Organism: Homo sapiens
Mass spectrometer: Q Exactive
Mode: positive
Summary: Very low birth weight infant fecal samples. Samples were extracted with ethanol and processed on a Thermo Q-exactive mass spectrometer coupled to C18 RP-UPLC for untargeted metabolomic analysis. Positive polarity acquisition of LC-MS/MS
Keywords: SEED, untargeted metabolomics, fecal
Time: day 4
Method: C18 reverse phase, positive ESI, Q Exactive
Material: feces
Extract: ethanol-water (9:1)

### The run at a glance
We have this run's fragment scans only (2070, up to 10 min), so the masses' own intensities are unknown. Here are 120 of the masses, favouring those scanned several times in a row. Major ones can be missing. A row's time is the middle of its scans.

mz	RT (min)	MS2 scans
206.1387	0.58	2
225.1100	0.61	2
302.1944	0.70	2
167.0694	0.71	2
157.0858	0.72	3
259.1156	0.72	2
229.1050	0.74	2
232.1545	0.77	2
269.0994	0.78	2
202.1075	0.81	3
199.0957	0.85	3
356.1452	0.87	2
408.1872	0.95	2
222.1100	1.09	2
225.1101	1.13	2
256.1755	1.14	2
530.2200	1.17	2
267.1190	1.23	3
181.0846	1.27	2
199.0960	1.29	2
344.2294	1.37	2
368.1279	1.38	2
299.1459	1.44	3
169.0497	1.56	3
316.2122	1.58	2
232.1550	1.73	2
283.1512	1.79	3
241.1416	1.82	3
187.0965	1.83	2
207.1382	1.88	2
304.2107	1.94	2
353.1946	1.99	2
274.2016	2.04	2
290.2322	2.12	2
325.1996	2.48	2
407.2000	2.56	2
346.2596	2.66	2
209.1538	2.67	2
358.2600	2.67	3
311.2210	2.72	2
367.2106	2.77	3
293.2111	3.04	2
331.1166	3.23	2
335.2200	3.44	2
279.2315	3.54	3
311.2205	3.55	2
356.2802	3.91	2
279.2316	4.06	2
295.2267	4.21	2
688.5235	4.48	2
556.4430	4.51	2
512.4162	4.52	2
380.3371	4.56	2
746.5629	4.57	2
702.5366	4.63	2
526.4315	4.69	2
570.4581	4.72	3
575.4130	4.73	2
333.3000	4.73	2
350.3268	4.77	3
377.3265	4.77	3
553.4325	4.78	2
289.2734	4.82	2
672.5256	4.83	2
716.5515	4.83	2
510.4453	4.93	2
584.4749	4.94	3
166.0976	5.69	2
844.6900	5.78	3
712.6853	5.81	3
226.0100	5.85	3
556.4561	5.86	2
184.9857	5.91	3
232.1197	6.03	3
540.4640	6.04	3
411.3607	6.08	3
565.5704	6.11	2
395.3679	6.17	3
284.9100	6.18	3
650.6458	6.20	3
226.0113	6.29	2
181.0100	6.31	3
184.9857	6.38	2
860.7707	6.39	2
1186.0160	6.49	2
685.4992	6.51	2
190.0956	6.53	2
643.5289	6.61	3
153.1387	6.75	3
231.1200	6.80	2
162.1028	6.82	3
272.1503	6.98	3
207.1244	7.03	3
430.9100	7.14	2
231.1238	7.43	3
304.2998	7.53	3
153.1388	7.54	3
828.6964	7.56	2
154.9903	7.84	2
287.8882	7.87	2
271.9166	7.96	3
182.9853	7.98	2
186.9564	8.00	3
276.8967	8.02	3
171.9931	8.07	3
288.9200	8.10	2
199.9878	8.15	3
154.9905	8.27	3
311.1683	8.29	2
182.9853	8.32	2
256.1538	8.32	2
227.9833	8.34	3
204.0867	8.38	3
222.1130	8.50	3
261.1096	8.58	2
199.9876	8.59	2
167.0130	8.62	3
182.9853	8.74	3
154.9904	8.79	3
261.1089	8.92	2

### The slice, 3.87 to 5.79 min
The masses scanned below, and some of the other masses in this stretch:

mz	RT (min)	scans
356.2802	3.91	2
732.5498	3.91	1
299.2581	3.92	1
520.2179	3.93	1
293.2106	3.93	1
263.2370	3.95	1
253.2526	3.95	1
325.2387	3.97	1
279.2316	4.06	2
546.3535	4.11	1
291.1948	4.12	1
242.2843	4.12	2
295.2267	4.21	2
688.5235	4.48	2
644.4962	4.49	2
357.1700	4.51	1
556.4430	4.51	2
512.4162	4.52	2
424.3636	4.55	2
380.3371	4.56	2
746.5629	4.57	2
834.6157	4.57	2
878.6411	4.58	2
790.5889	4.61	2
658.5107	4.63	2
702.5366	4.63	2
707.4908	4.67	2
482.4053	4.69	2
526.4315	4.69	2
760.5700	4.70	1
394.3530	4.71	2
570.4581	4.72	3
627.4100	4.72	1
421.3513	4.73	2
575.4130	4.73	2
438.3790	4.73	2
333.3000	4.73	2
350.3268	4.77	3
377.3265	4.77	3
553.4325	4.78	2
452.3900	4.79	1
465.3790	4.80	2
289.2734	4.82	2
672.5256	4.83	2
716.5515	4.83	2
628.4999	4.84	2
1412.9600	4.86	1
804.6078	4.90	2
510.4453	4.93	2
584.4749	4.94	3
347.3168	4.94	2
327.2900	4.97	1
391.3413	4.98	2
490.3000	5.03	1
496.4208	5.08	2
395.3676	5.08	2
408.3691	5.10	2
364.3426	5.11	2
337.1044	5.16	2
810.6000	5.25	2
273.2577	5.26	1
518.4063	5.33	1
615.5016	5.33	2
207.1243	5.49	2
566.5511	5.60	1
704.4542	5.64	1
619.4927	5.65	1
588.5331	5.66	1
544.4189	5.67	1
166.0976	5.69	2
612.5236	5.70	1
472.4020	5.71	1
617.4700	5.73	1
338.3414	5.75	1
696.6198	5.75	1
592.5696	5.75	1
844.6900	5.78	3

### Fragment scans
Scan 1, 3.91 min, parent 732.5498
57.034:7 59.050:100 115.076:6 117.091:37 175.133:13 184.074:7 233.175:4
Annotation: C36H74O13, seen as [M+NH4]+; assigned to PPG (12), CC(O)COC(C)COC(C)COC(C)COC(C)COC(C)COC(C)COC(C)COC(C)COC(C)COC(C)COC(C)CO. Class: Organooxygen compounds.
Annotated peaks: 233.175 C12H25O4+; 175.133 C9H19O3+; 117.091 C6H13O2+; 115.076 C6H11O2+; 59.050 C3H7O+; 57.034 C3H5O+
Chance of each structure for C36H74O13 [M+NH4]+: PPG (12), CC(O)COC(C)COC(C)COC(C)COC(C)COC(C)COC(C)COC(C)COC(C)COC(C)COC(C)COC(C)CO, p=95%; none of these, p=5%

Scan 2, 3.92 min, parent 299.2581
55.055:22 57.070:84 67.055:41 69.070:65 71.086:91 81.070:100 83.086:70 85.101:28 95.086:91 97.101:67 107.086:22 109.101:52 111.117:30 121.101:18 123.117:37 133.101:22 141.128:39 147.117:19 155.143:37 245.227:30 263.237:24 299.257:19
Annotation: Likely formula C18H34O3 ([M+H]+, ion C18H35O3+). Class: Fatty Acyls.
Annotated peaks: 299.257 precursor; 263.237 C18H31O+ (loss of 2 H2O); 245.227 C18H29+ (loss of 3 H2O); 155.143 C10H19O+ (loss of C8H16O2); 147.117 C11H15+; 141.128 C9H17O+ (loss of C9H18O2); 133.101 C10H13+; 123.117 C9H15+ (loss of C9H20O3); 121.101 C9H13+; 111.117 C8H15+ (loss of C10H20O3); 109.101 C8H13+ (loss of C10H22O3); 107.086 C8H11+; 97.101 C7H13+; 95.086 C7H11+; 85.101 C6H13+; 83.086 C6H11+; 81.070 C6H9+; 71.086 C5H11+; 69.070 C5H9+; 67.055 C5H7+; 57.070 C4H9+; 55.055 C4H7+
Chance of each structure for C18H34O3 [M+H]+: 9-Oxooctadecanoic acid, CCCCCCCCCC(=O)CCCCCCCC(=O)O, p=46%; 10-Oxooctadecanoic acid, CCCCCCCCC(=O)CCCCCCCCC(=O)O, p=5%; FA 18:1+1O, CCCCCCCCC1OC1CCCCCCCC(=O)O, p=4%; none of these, p=45%

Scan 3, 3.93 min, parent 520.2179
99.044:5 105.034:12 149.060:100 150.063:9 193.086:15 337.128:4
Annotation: Likely formula C26H30O10 ([M+NH4]+, ion C26H34NO10+). Class: Benzene and substituted derivatives.
Annotated peaks: 193.086 C11H13O3+; 149.060 C9H9O2+; 105.034 C7H5O+; 99.044 C5H7O2+
Chance of each structure for C26H30O10 [M+NH4]+: O=C(CCC(=O)OCCOCCOC(=O)c1ccccc1)OCCOCCOC(=O)c1ccccc1 (in silico), p=23%; none of these, p=77%

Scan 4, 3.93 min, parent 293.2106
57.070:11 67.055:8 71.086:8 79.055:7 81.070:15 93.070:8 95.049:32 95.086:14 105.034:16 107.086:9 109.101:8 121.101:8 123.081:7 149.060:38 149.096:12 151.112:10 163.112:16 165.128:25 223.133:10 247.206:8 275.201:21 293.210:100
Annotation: Ion formula C18H29O3+; adduct and structure open.
Annotated peaks: 293.210 precursor; 275.201 C18H27O2+ (loss of H2O); 247.206 C17H27O+ (loss of CH2O2); 223.133 C13H19O3+ (loss of C5H10); 165.128 C11H17O+ (loss of C7H12O2); 163.112 C11H15O+ (loss of C7H14O2); 151.112 C10H15O+ (loss of C8H14O2); 149.096 C10H13O+ (loss of C8H16O2); 149.060 C9H9O2+ (loss of C9H20O); 123.081 C8H11O+ (loss of C10H18O2); 121.101 C9H13+ (loss of C9H16O3); 109.101 C8H13+ (loss of C10H16O3); 107.086 C8H11+ (loss of C10H18O3); 105.034 C7H5O+ (loss of C11H24O2); 95.086 C7H11+ (loss of C11H18O3); 95.049 C6H7O+ (loss of C12H22O2); 93.070 C7H9+; 81.070 C6H9+; 79.055 C6H7+; 71.086 C5H11+; 67.055 C5H7+; 57.070 C4H9+

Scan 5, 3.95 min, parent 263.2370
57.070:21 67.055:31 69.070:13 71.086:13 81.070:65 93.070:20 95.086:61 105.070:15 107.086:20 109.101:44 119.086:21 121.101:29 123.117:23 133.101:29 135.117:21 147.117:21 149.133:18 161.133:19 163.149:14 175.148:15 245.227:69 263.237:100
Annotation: Elutes with scan 2, and together they fit one molecule, C18H34O3, as [M+H]+ there and [M+H-2H2O]+ here. The ion is then C18H31O+.
Annotated peaks: 263.237 precursor; 245.227 C18H29+ (loss of H2O); 175.148 C13H19+ (loss of C5H12O); 163.149 C12H19+ (loss of C6H12O); 161.133 C12H17+ (loss of C6H14O); 149.133 C11H17+ (loss of C7H14O); 147.117 C11H15+ (loss of C7H16O); 135.117 C10H15+ (loss of C8H16O); 133.101 C10H13+ (loss of C8H18O); 123.117 C9H15+ (loss of C9H16O); 121.101 C9H13+ (loss of C9H18O); 119.086 C9H11+ (loss of C9H20O); 109.101 C8H13+ (loss of C10H18O); 107.086 C8H11+ (loss of C10H20O); 105.070 C8H9+ (loss of C10H22O); 95.086 C7H11+ (loss of C11H20O); 93.070 C7H9+ (loss of C11H22O); 81.070 C6H9+ (loss of C12H22O); 71.086 C5H11+ (loss of C13H20O); 69.070 C5H9+ (loss of C13H22O); 67.055 C5H7+ (loss of C13H24O); 57.070 C4H9+

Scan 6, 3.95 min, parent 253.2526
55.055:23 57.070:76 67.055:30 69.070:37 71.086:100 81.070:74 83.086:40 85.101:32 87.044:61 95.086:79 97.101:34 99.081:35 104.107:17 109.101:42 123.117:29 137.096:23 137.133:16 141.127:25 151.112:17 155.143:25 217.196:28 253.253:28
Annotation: Ion formula C17H33O+; adduct and structure open.
Annotated peaks: 253.253 precursor; 155.143 C10H19O+ (loss of C7H14); 141.127 C9H17O+ (loss of C8H16); 137.133 C10H17+ (loss of C7H16O); 123.117 C9H15+ (loss of C8H18O); 109.101 C8H13+ (loss of C9H20O); 99.081 C6H11O+ (loss of C11H22); 97.101 C7H13+ (loss of C10H20O); 95.086 C7H11+ (loss of C10H22O); 85.101 C6H13+ (loss of C11H20O); 83.086 C6H11+ (loss of C11H22O); 81.070 C6H9+ (loss of C11H24O); 71.086 C5H11+ (loss of C12H22O); 69.070 C5H9+ (loss of C12H24O); 67.055 C5H7+ (loss of C12H26O); 57.070 C4H9+ (loss of C13H24O); 55.055 C4H7+ (loss of C13H26O)

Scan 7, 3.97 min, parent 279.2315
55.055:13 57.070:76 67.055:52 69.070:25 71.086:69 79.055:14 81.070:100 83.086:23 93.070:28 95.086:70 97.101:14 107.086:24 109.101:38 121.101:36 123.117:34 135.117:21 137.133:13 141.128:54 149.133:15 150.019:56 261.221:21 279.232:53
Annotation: Ion formula C18H31O2+; adduct and structure open.
Annotated peaks: 279.232 precursor; 261.221 C18H29O+ (loss of H2O); 149.133 C11H17+ (loss of C7H14O2); 141.128 C9H17O+ (loss of C9H14O); 137.133 C10H17+ (loss of C8H14O2); 135.117 C10H15+ (loss of C8H16O2); 123.117 C9H15+ (loss of C9H16O2); 121.101 C9H13+ (loss of C9H18O2); 109.101 C8H13+ (loss of C10H18O2); 107.086 C8H11+ (loss of C10H20O2); 97.101 C7H13+ (loss of C11H18O2); 95.086 C7H11+ (loss of C11H20O2); 93.070 C7H9+ (loss of C11H22O2); 83.086 C6H11+ (loss of C12H20O2); 81.070 C6H9+ (loss of C12H22O2); 79.055 C6H7+; 71.086 C5H11+; 69.070 C5H9+; 67.055 C5H7+; 57.070 C4H9+; 55.055 C4H7+

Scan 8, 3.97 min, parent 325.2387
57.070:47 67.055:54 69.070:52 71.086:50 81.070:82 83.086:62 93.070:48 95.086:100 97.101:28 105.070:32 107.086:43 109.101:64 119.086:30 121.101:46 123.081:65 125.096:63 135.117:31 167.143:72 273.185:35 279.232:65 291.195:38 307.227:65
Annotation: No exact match. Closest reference: 8-hydroxy-8-(3-octyloxiran-2-yl)octanoic acid, CCCCCCCCC1OC1C(O)CCCCCCC(=O)O ([M+H-H2O]+ 297.2424), shifted by +27.9949 (+CO). Ion formula C19H33O4+. The link is tentative.
Annotated peaks: 307.227 C19H31O3+ (loss of H2O); 279.232 C18H31O2+ (loss of CH2O2); 135.117 C10H15+ (loss of C9H18O4); 125.096 C8H13O+; 123.081 C8H11O+; 121.101 C9H13+; 119.086 C9H11+; 109.101 C8H13+; 107.086 C8H11+; 105.070 C8H9+; 97.101 C7H13+; 95.086 C7H11+; 93.070 C7H9+; 83.086 C6H11+; 81.070 C6H9+; 71.086 C5H11+; 69.070 C5H9+; 67.055 C5H7+; 57.070 C4H9+

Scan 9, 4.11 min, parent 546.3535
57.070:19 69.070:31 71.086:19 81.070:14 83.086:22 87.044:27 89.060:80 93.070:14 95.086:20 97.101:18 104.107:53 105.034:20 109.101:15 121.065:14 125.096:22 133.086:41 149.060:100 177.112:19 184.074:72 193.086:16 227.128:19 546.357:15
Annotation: LPC 20:3, C28H52NO7P, [M+H]+; lysophosphatidylcholine by its class-specific fragments. Double-bond position and branching are not determined.
Annotated peaks: 546.357 precursor; 227.128 C12H19O4+; 193.086 C11H13O3+; 184.074 C5H15NO4P+; 149.060 C9H9O2+; 125.096 C8H13O+; 121.065 C8H9O+; 109.101 C8H13+; 105.034 C7H5O+; 104.107 C5H14NO+; 97.101 C7H13+; 95.086 C7H11+; 93.070 C7H9+; 87.044 C4H7O2+; 83.086 C6H11+; 81.070 C6H9+; 71.086 C5H11+; 69.070 C5H9+; 57.070 C4H9+

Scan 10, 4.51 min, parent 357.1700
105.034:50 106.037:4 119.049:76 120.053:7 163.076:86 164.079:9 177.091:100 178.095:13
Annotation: Likely formula C21H24O5 ([M+H]+, ion C21H25O5+). Class: Benzene and substituted derivatives.
Annotated peaks: 177.091 C11H13O2+ (loss of C10H12O3); 163.076 C10H11O2+ (loss of C11H14O3); 119.049 C8H7O+; 105.034 C7H5O+

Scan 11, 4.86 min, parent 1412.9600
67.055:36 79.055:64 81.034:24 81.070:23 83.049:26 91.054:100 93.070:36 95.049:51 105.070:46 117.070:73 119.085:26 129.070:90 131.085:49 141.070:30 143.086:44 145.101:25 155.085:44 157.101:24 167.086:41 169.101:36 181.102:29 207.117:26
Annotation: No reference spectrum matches. No confident formula. By mass alone: 169.101 C13H13+, 157.101 C12H13+, 155.085 C12H11+, 145.101 C11H13+, 143.086 C11H11+, 141.070 C11H9+, 131.085 C10H11+, 129.070 C10H9+, 119.085 C9H11+, 117.070 C9H9+, 105.070 C8H9+, 93.070 C7H9+, 91.054 C7H7+, 81.070 C6H9+, 79.055 C6H7+, 67.055 C5H7+.

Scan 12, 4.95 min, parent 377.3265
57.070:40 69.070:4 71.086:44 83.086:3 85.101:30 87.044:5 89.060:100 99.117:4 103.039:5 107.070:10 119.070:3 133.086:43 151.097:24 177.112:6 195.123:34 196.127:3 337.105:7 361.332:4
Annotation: Likely formula C21H44O5 ([M+H]+, ion C21H45O5+). Class: Organooxygen compounds.
Annotated peaks: 195.123 C8H19O5+ (loss of C13H26); 151.097 C6H15O4+; 107.070 C4H11O3+; 103.039 C4H7O3+; 87.044 C4H7O2+; 85.101 C6H13+; 71.086 C5H11+; 57.070 C4H9+
Chance of each structure for C21H44O5 [M+H]+: 2-[2-[2-(2-tridecoxyethoxy)ethoxy]ethoxy]ethanol, CCCCCCCCCCCCCOCCOCCOCCOCCO, p=43%; 2-[2-[2-[2-(11-methyldodecoxy)ethoxy]ethoxy]ethoxy]ethanol, CC(C)CCCCCCCCCCOCCOCCOCCOCCO, p=5%; none of these, p=52%

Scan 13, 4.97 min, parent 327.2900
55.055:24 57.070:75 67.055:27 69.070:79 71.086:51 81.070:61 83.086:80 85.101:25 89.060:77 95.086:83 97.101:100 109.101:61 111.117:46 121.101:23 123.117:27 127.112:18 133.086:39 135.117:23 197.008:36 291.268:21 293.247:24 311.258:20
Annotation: Ion formula C20H39O3+; adduct and structure open.
Annotated peaks: 311.258 C19H35O3+ (loss of CH4); 293.247 C19H33O2+; 291.268 C20H35O+ (loss of 2 H2O); 135.117 C10H15+; 127.112 C8H15O+; 123.117 C9H15+; 121.101 C9H13+; 111.117 C8H15+; 109.101 C8H13+; 97.101 C7H13+; 95.086 C7H11+; 85.101 C6H13+; 83.086 C6H11+; 81.070 C6H9+; 71.086 C5H11+; 69.070 C5H9+; 67.055 C5H7+; 57.070 C4H9+; 55.055 C4H7+

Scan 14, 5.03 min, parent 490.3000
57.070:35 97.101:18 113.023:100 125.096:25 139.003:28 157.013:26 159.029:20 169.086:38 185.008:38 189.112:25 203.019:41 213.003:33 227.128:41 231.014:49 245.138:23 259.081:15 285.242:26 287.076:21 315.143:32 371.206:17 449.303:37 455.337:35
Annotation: Likely formula C24H40O9 ([M+NH4]+, ion C24H44NO9+). Class: Carboxylic acids and derivatives.
Annotated peaks: 371.206 C19H31O7+ (loss of C5H13NO2); 315.143 C15H23O7+ (loss of C9H21NO2); 285.242 C17H33O3+; 259.081 C11H15O7+; 245.138 C12H21O5+; 231.014 C8H7O8+; 227.128 C12H19O4+; 213.003 C8H5O7+; 203.019 C7H7O7+; 189.112 C9H17O4+; 185.008 C7H5O6+; 169.086 C9H13O3+; 159.029 C6H7O5+; 157.013 C6H5O5+; 125.096 C8H13O+; 113.023 C5H5O3+; 97.101 C7H13+; 57.070 C4H9+

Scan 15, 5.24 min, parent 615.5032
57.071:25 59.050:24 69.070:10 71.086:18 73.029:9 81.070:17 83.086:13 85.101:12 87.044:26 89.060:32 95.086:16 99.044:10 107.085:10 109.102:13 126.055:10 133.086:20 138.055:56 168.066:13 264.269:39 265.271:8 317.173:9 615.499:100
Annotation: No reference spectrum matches. No confident formula. By mass alone: 109.102 C8H13+, 107.085 C8H11+, 95.086 C7H11+, 89.060 C4H9O2+, 87.044 C4H7O2+, 85.101 C6H13+, 83.086 C6H11+, 81.070 C6H9+, 73.029 C3H5O2+, 71.086 C5H11+, 69.070 C5H9+, 59.050 C3H7O+, 57.071 C4H9+.

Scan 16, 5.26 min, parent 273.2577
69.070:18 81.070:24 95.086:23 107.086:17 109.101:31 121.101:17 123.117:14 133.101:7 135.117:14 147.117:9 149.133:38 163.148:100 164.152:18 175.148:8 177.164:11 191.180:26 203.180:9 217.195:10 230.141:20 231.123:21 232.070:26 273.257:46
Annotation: Ion formula C20H33+; adduct and structure open.
Annotated peaks: 273.257 precursor; 217.195 C16H25+ (loss of C4H8); 203.180 C15H23+ (loss of C5H10); 191.180 C14H23+ (loss of C6H10); 177.164 C13H21+ (loss of C7H12); 175.148 C13H19+ (loss of C7H14); 163.148 C12H19+ (loss of C8H14); 149.133 C11H17+ (loss of C9H16); 147.117 C11H15+ (loss of C9H18); 135.117 C10H15+ (loss of C10H18); 133.101 C10H13+ (loss of C10H20); 123.117 C9H15+ (loss of C11H18); 121.101 C9H13+ (loss of C11H20); 109.101 C8H13+ (loss of C12H20); 107.086 C8H11+ (loss of C12H22); 95.086 C7H11+ (loss of C13H22); 81.070 C6H9+ (loss of C14H24); 69.070 C5H9+

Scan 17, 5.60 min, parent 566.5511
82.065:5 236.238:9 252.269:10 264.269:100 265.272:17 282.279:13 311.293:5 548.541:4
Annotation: Level 3: Cer 18:1;O2/18:0 | C36H71NO3 | [M+H]+.
Annotated peaks: 311.293 C20H39O2+; 282.279 C18H36NO+; 264.269 C18H34N+; 252.269 C17H34N+; 236.238 C16H30N+; 82.065 C5H8N+

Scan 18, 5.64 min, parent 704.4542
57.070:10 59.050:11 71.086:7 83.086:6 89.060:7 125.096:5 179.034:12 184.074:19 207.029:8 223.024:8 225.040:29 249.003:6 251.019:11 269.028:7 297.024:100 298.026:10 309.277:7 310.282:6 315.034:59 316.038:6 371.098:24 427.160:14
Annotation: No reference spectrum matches. Ranked ion formulas (unconfirmed): C36H67NO10P+, score 0.08. By mass alone: 89.060 C4H9O2+, 83.086 C6H11+, 71.086 C5H11+, 59.050 C3H7O+, 57.070 C4H9+.

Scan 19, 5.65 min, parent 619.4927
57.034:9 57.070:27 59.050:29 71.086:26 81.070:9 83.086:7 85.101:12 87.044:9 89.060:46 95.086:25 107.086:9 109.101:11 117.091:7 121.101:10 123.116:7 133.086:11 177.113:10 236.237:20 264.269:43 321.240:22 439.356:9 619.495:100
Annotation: Likely formula C36H68O6 ([M+Na]+, ion C36H68NaO6+). This scan alone may not settle the call.
Annotated peaks: 619.495 precursor; 321.240 C18H34NaO3+; 123.116 C9H15+; 121.101 C9H13+; 117.091 C6H13O2+; 109.101 C8H13+; 107.086 C8H11+; 95.086 C7H11+; 87.044 C4H7O2+; 85.101 C6H13+; 83.086 C6H11+; 81.070 C6H9+; 71.086 C5H11+; 59.050 C3H7O+; 57.070 C4H9+; 57.034 C3H5O+

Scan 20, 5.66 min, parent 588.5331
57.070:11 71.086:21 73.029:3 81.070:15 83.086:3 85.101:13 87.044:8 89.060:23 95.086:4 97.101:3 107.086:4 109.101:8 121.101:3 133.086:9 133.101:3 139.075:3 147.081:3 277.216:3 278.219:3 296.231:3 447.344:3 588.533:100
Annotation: Elutes with scan 17, and the two masses fit one molecule, C36H71NO3, as [M+H]+ there and [M+Na]+ here. So this ion is probably C36H71NNaO3+.
Annotated peaks: 588.533 precursor; 147.081 C10H11O+; 139.075 C8H11O2+; 133.101 C10H13+; 121.101 C9H13+; 109.101 C8H13+; 107.086 C8H11+; 97.101 C7H13+; 95.086 C7H11+; 87.044 C4H7O2+; 85.101 C6H13+; 83.086 C6H11+; 81.070 C6H9+; 73.029 C3H5O2+; 71.086 C5H11+; 57.070 C4H9+

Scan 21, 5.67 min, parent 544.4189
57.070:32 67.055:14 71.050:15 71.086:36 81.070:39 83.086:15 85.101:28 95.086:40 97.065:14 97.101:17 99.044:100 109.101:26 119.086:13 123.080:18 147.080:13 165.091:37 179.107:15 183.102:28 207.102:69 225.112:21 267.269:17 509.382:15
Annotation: Likely formula C30H54O7 ([M+NH4]+, ion C30H58NO7+).
Annotated peaks: 509.382 C30H53O6+ (loss of H2O + NH3); 267.269 C18H35O+; 225.112 C12H17O4+; 207.102 C12H15O3+; 183.102 C10H15O3+; 179.107 C11H15O2+; 165.091 C10H13O2+; 147.080 C10H11O+; 123.080 C8H11O+; 119.086 C9H11+; 109.101 C8H13+; 99.044 C5H7O2+; 97.101 C7H13+; 97.065 C6H9O+; 95.086 C7H11+; 85.101 C6H13+; 83.086 C6H11+; 81.070 C6H9+; 71.086 C5H11+; 71.050 C4H7O+; 67.055 C5H7+; 57.070 C4H9+

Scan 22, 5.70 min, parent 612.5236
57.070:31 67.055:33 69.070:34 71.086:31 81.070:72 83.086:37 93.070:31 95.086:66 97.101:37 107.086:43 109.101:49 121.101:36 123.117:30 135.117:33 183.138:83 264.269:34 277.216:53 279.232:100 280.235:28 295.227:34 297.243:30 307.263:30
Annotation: Ion formula probably C36H70NO6+.
Annotated peaks: 307.263 C20H35O2+; 297.243 C18H33O3+; 295.227 C18H31O3+; 279.232 C18H31O2+; 277.216 C18H29O2+; 264.269 C18H34N+; 183.138 C11H19O2+; 135.117 C10H15+; 123.117 C9H15+; 121.101 C9H13+; 109.101 C8H13+; 107.086 C8H11+; 97.101 C7H13+; 95.086 C7H11+; 93.070 C7H9+; 83.086 C6H11+; 81.070 C6H9+; 71.086 C5H11+; 69.070 C5H9+; 67.055 C5H7+; 57.070 C4H9+

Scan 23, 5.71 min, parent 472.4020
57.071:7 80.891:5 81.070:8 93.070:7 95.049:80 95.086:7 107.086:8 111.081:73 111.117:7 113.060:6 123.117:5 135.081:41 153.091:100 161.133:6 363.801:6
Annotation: Ion formula probably C27H54NO5+. This scan alone may not settle the call.
Annotated peaks: 161.133 C12H17+; 153.091 C9H13O2+; 135.081 C9H11O+; 123.117 C9H15+; 113.060 C6H9O2+; 111.117 C8H15+; 111.081 C7H11O+; 107.086 C8H11+; 95.086 C7H11+; 95.049 C6H7O+; 93.070 C7H9+; 81.070 C6H9+; 57.071 C4H9+

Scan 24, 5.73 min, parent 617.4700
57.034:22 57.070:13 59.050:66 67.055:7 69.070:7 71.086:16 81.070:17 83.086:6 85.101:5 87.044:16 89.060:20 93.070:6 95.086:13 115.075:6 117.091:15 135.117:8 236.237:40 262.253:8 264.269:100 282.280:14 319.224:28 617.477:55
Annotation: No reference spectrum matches. No confident formula. By mass alone: 135.117 C10H15+, 95.086 C7H11+, 93.070 C7H9+, 89.060 C4H9O2+, 87.044 C4H7O2+, 85.101 C6H13+, 83.086 C6H11+, 81.070 C6H9+, 71.086 C5H11+, 69.070 C5H9+, 67.055 C5H7+, 59.050 C3H7O+, 57.070 C4H9+, 57.034 C3H5O+.

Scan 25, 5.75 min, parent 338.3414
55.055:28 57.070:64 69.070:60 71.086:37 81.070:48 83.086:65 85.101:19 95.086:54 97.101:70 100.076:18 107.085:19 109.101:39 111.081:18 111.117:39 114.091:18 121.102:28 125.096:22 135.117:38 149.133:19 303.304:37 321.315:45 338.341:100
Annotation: FA 22:1 amide, C22H43NO, [M+H]+ (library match). Double-bond position and branching are not determined. (fatty acid amide).
Annotated peaks: 338.341 precursor; 321.315 C22H41O+ (loss of NH3); 303.304 C22H39+ (loss of H2O + NH3); 149.133 C11H17+; 135.117 C10H15+; 125.096 C8H13O+; 121.102 C9H13+; 114.091 C6H12NO+; 111.117 C8H15+; 111.081 C7H11O+; 109.101 C8H13+; 107.085 C8H11+; 100.076 C5H10NO+; 97.101 C7H13+; 95.086 C7H11+; 85.101 C6H13+; 83.086 C6H11+; 81.070 C6H9+; 71.086 C5H11+; 69.070 C5H9+; 57.070 C4H9+; 55.055 C4H7+

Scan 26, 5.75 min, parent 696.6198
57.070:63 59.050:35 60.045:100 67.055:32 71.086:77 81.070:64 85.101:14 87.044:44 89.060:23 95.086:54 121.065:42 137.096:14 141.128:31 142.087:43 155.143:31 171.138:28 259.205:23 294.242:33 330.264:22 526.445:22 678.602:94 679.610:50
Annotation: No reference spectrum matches. No confident formula. By mass alone: 95.086 C7H11+, 89.060 C4H9O2+, 87.044 C4H7O2+, 85.101 C6H13+, 81.070 C6H9+, 71.086 C5H11+, 67.055 C5H7+, 60.045 C2H6NO+, 59.050 C3H7O+, 57.070 C4H9+.

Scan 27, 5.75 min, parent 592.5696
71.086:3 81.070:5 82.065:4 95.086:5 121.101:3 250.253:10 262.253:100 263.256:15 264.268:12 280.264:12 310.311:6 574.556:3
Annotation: Tentatively the lipid Cer 38:2;O2 (C38H73NO3, [M+H]+).
Annotated peaks: 310.311 C20H40NO+; 280.264 C18H34NO+; 264.268 C18H34N+; 262.253 C18H32N+; 250.253 C17H32N+; 95.086 C7H11+; 81.070 C6H9+

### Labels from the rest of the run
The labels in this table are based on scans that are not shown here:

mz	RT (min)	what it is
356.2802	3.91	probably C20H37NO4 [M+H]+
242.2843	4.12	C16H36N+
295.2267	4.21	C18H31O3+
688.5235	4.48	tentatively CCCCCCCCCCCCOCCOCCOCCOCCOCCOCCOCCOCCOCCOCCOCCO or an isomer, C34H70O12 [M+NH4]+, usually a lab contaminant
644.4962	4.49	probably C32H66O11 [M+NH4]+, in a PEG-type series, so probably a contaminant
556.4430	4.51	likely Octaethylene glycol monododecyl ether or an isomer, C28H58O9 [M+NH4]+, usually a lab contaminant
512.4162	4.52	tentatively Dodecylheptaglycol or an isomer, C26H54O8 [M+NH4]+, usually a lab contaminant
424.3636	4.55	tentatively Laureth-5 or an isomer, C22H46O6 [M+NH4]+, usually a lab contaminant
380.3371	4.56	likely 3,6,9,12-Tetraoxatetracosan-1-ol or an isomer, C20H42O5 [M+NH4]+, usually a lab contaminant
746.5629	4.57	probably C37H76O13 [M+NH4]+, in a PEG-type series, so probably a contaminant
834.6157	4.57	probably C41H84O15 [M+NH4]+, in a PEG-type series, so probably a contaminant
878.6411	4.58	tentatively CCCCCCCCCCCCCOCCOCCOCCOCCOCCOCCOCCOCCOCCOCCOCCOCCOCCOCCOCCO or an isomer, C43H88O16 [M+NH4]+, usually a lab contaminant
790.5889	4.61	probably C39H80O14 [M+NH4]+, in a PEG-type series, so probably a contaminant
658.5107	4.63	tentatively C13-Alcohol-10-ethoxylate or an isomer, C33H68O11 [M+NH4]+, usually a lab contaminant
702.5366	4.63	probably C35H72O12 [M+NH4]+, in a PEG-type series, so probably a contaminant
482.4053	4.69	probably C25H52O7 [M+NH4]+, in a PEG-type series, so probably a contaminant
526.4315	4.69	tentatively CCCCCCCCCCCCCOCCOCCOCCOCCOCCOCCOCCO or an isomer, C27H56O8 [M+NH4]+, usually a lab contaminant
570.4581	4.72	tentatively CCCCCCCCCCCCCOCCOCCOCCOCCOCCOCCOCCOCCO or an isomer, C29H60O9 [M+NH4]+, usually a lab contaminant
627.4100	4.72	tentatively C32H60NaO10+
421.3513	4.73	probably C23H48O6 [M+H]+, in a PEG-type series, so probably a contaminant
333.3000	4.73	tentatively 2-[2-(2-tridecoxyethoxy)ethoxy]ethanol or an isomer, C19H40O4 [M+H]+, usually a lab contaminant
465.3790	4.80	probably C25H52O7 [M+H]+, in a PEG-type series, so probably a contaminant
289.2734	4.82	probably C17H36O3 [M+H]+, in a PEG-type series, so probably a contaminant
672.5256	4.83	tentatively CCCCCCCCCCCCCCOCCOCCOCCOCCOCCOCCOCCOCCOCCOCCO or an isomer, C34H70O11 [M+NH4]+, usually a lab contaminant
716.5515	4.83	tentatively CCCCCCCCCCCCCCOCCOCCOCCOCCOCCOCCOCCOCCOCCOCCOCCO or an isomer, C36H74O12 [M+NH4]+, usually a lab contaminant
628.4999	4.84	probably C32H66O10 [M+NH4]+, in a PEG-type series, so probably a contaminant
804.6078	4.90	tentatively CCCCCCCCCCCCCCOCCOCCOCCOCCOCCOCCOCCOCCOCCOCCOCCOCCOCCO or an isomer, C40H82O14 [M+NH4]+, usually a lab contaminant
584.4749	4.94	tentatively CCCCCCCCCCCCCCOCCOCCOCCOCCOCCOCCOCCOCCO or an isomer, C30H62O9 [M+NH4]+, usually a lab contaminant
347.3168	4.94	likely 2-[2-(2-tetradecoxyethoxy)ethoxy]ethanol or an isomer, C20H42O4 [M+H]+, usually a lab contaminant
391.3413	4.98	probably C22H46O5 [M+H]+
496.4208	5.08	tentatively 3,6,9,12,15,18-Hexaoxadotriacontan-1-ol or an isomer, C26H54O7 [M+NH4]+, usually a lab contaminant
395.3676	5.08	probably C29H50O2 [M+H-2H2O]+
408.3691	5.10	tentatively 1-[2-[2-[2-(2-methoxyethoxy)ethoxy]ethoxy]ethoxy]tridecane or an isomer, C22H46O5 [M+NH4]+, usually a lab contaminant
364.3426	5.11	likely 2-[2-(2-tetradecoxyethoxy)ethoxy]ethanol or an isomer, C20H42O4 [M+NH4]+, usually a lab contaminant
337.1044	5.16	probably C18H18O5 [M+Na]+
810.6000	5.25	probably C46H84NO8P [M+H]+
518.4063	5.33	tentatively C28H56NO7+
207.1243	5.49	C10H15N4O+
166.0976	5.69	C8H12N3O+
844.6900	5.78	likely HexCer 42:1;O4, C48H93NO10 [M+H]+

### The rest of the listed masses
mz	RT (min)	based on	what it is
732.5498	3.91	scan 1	PPG (12), C36H74O13 [M+NH4]+, usually a lab contaminant
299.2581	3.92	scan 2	probably C18H34O3 [M+H]+
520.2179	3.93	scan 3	probably C26H30O10 [M+NH4]+
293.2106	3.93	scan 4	C18H29O3+
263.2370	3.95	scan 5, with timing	probably [M+H-2H2O]+ of the molecule that gives 299.2581 (C18H34O3)
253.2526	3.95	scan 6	C17H33O+
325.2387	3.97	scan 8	C19H33O4+
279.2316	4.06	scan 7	C18H31O2+
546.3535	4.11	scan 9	LPC 20:3, C28H52NO7P [M+H]+
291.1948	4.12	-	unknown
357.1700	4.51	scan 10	probably C21H24O5 [M+H]+
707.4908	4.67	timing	probably [M+Na]+ of the molecule that gives 702.5366 (C35H72O12), in a PEG-type series, so probably a contaminant
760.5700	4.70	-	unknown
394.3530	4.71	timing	probably [M+NH4]+ of the molecule that gives 377.3265 (C21H44O5), in a PEG-type series, so probably a contaminant
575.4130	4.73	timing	probably [M+Na]+ of the molecule that gives 570.4581 (tentatively CCCCCCCCCCCCCOCCOCCOCCOCCOCCOCCOCCOCCO or an isomer), usually a lab contaminant
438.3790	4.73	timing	probably [M+NH4]+ of the molecule that gives 421.3513 (C23H48O6), in a PEG-type series, so probably a contaminant
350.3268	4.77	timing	probably [M+NH4]+ of the molecule that gives 333.3000 (tentatively 2-[2-(2-tridecoxyethoxy)ethoxy]ethanol or an isomer), usually a lab contaminant
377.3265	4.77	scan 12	probably C21H44O5 [M+H]+, in a PEG-type series, so probably a contaminant
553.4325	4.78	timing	probably [M+H]+ of the molecule that gives 570.4581 (tentatively CCCCCCCCCCCCCOCCOCCOCCOCCOCCOCCOCCOCCO or an isomer), usually a lab contaminant
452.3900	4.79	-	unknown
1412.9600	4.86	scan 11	unknown
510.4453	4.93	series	likely an ethoxylated polymer, in a series with steps of C2H4O
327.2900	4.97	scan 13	C20H39O3+
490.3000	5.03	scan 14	probably C24H40O9 [M+NH4]+
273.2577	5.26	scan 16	C20H33+
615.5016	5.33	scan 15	unknown
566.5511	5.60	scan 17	Cer 18:1;O2/18:0, C36H71NO3 [M+H]+
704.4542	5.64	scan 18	unknown
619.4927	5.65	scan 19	probably C36H68O6 [M+Na]+
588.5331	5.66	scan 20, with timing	probably [M+Na]+ of the molecule that gives 566.5511 (Cer 18:1;O2/18:0)
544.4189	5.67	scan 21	probably C30H54O7 [M+NH4]+
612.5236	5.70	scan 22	tentatively C36H70NO6+
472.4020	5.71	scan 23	tentatively C27H54NO5+
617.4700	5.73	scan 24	unknown
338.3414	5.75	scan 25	putatively FA 22:1 amide, C22H43NO [M+H]+, usually a lab contaminant
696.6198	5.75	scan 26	unknown
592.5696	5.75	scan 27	tentatively Cer 38:2;O2, C38H73NO3 [M+H]+

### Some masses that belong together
- At 3.92 min, 2 masses probably come from one molecule, C18H34O3: 299.2581 [M+H]+ and 263.2370 [M+H-2H2O]+.
- At 4.63 min, 2 masses probably come from one molecule, C35H72O12, in a PEG-type series, so probably a contaminant: 702.5366 [M+NH4]+ and 707.4908 [M+Na]+.
- At 4.72 min, 3 masses probably come from one molecule, tentatively CCCCCCCCCCCCCOCCOCCOCCOCCOCCOCCOCCOCCO or an isomer (C29H60O9), usually a lab contaminant: 570.4581 [M+NH4]+, 553.4325 [M+H]+ and 575.4130 [M+Na]+.
- At 4.73 min, 2 masses probably come from one molecule, C23H48O6, in a PEG-type series, so probably a contaminant: 421.3513 [M+H]+ and 438.3790 [M+NH4]+.
- At 4.73 min, 2 masses probably come from one molecule, tentatively 2-[2-(2-tridecoxyethoxy)ethoxy]ethanol or an isomer (C19H40O4), usually a lab contaminant: 333.3000 [M+H]+ and 350.3268 [M+NH4]+.
- At 4.77 min, 2 masses probably come from one molecule, C21H44O5, in a PEG-type series, so probably a contaminant: 377.3265 [M+H]+ and 394.3530 [M+NH4]+.
- At 5.60 min, 2 masses probably come from one molecule, Cer 18:1;O2/18:0 (C36H71NO3): 566.5511 [M+H]+ and 588.5331 [M+Na]+.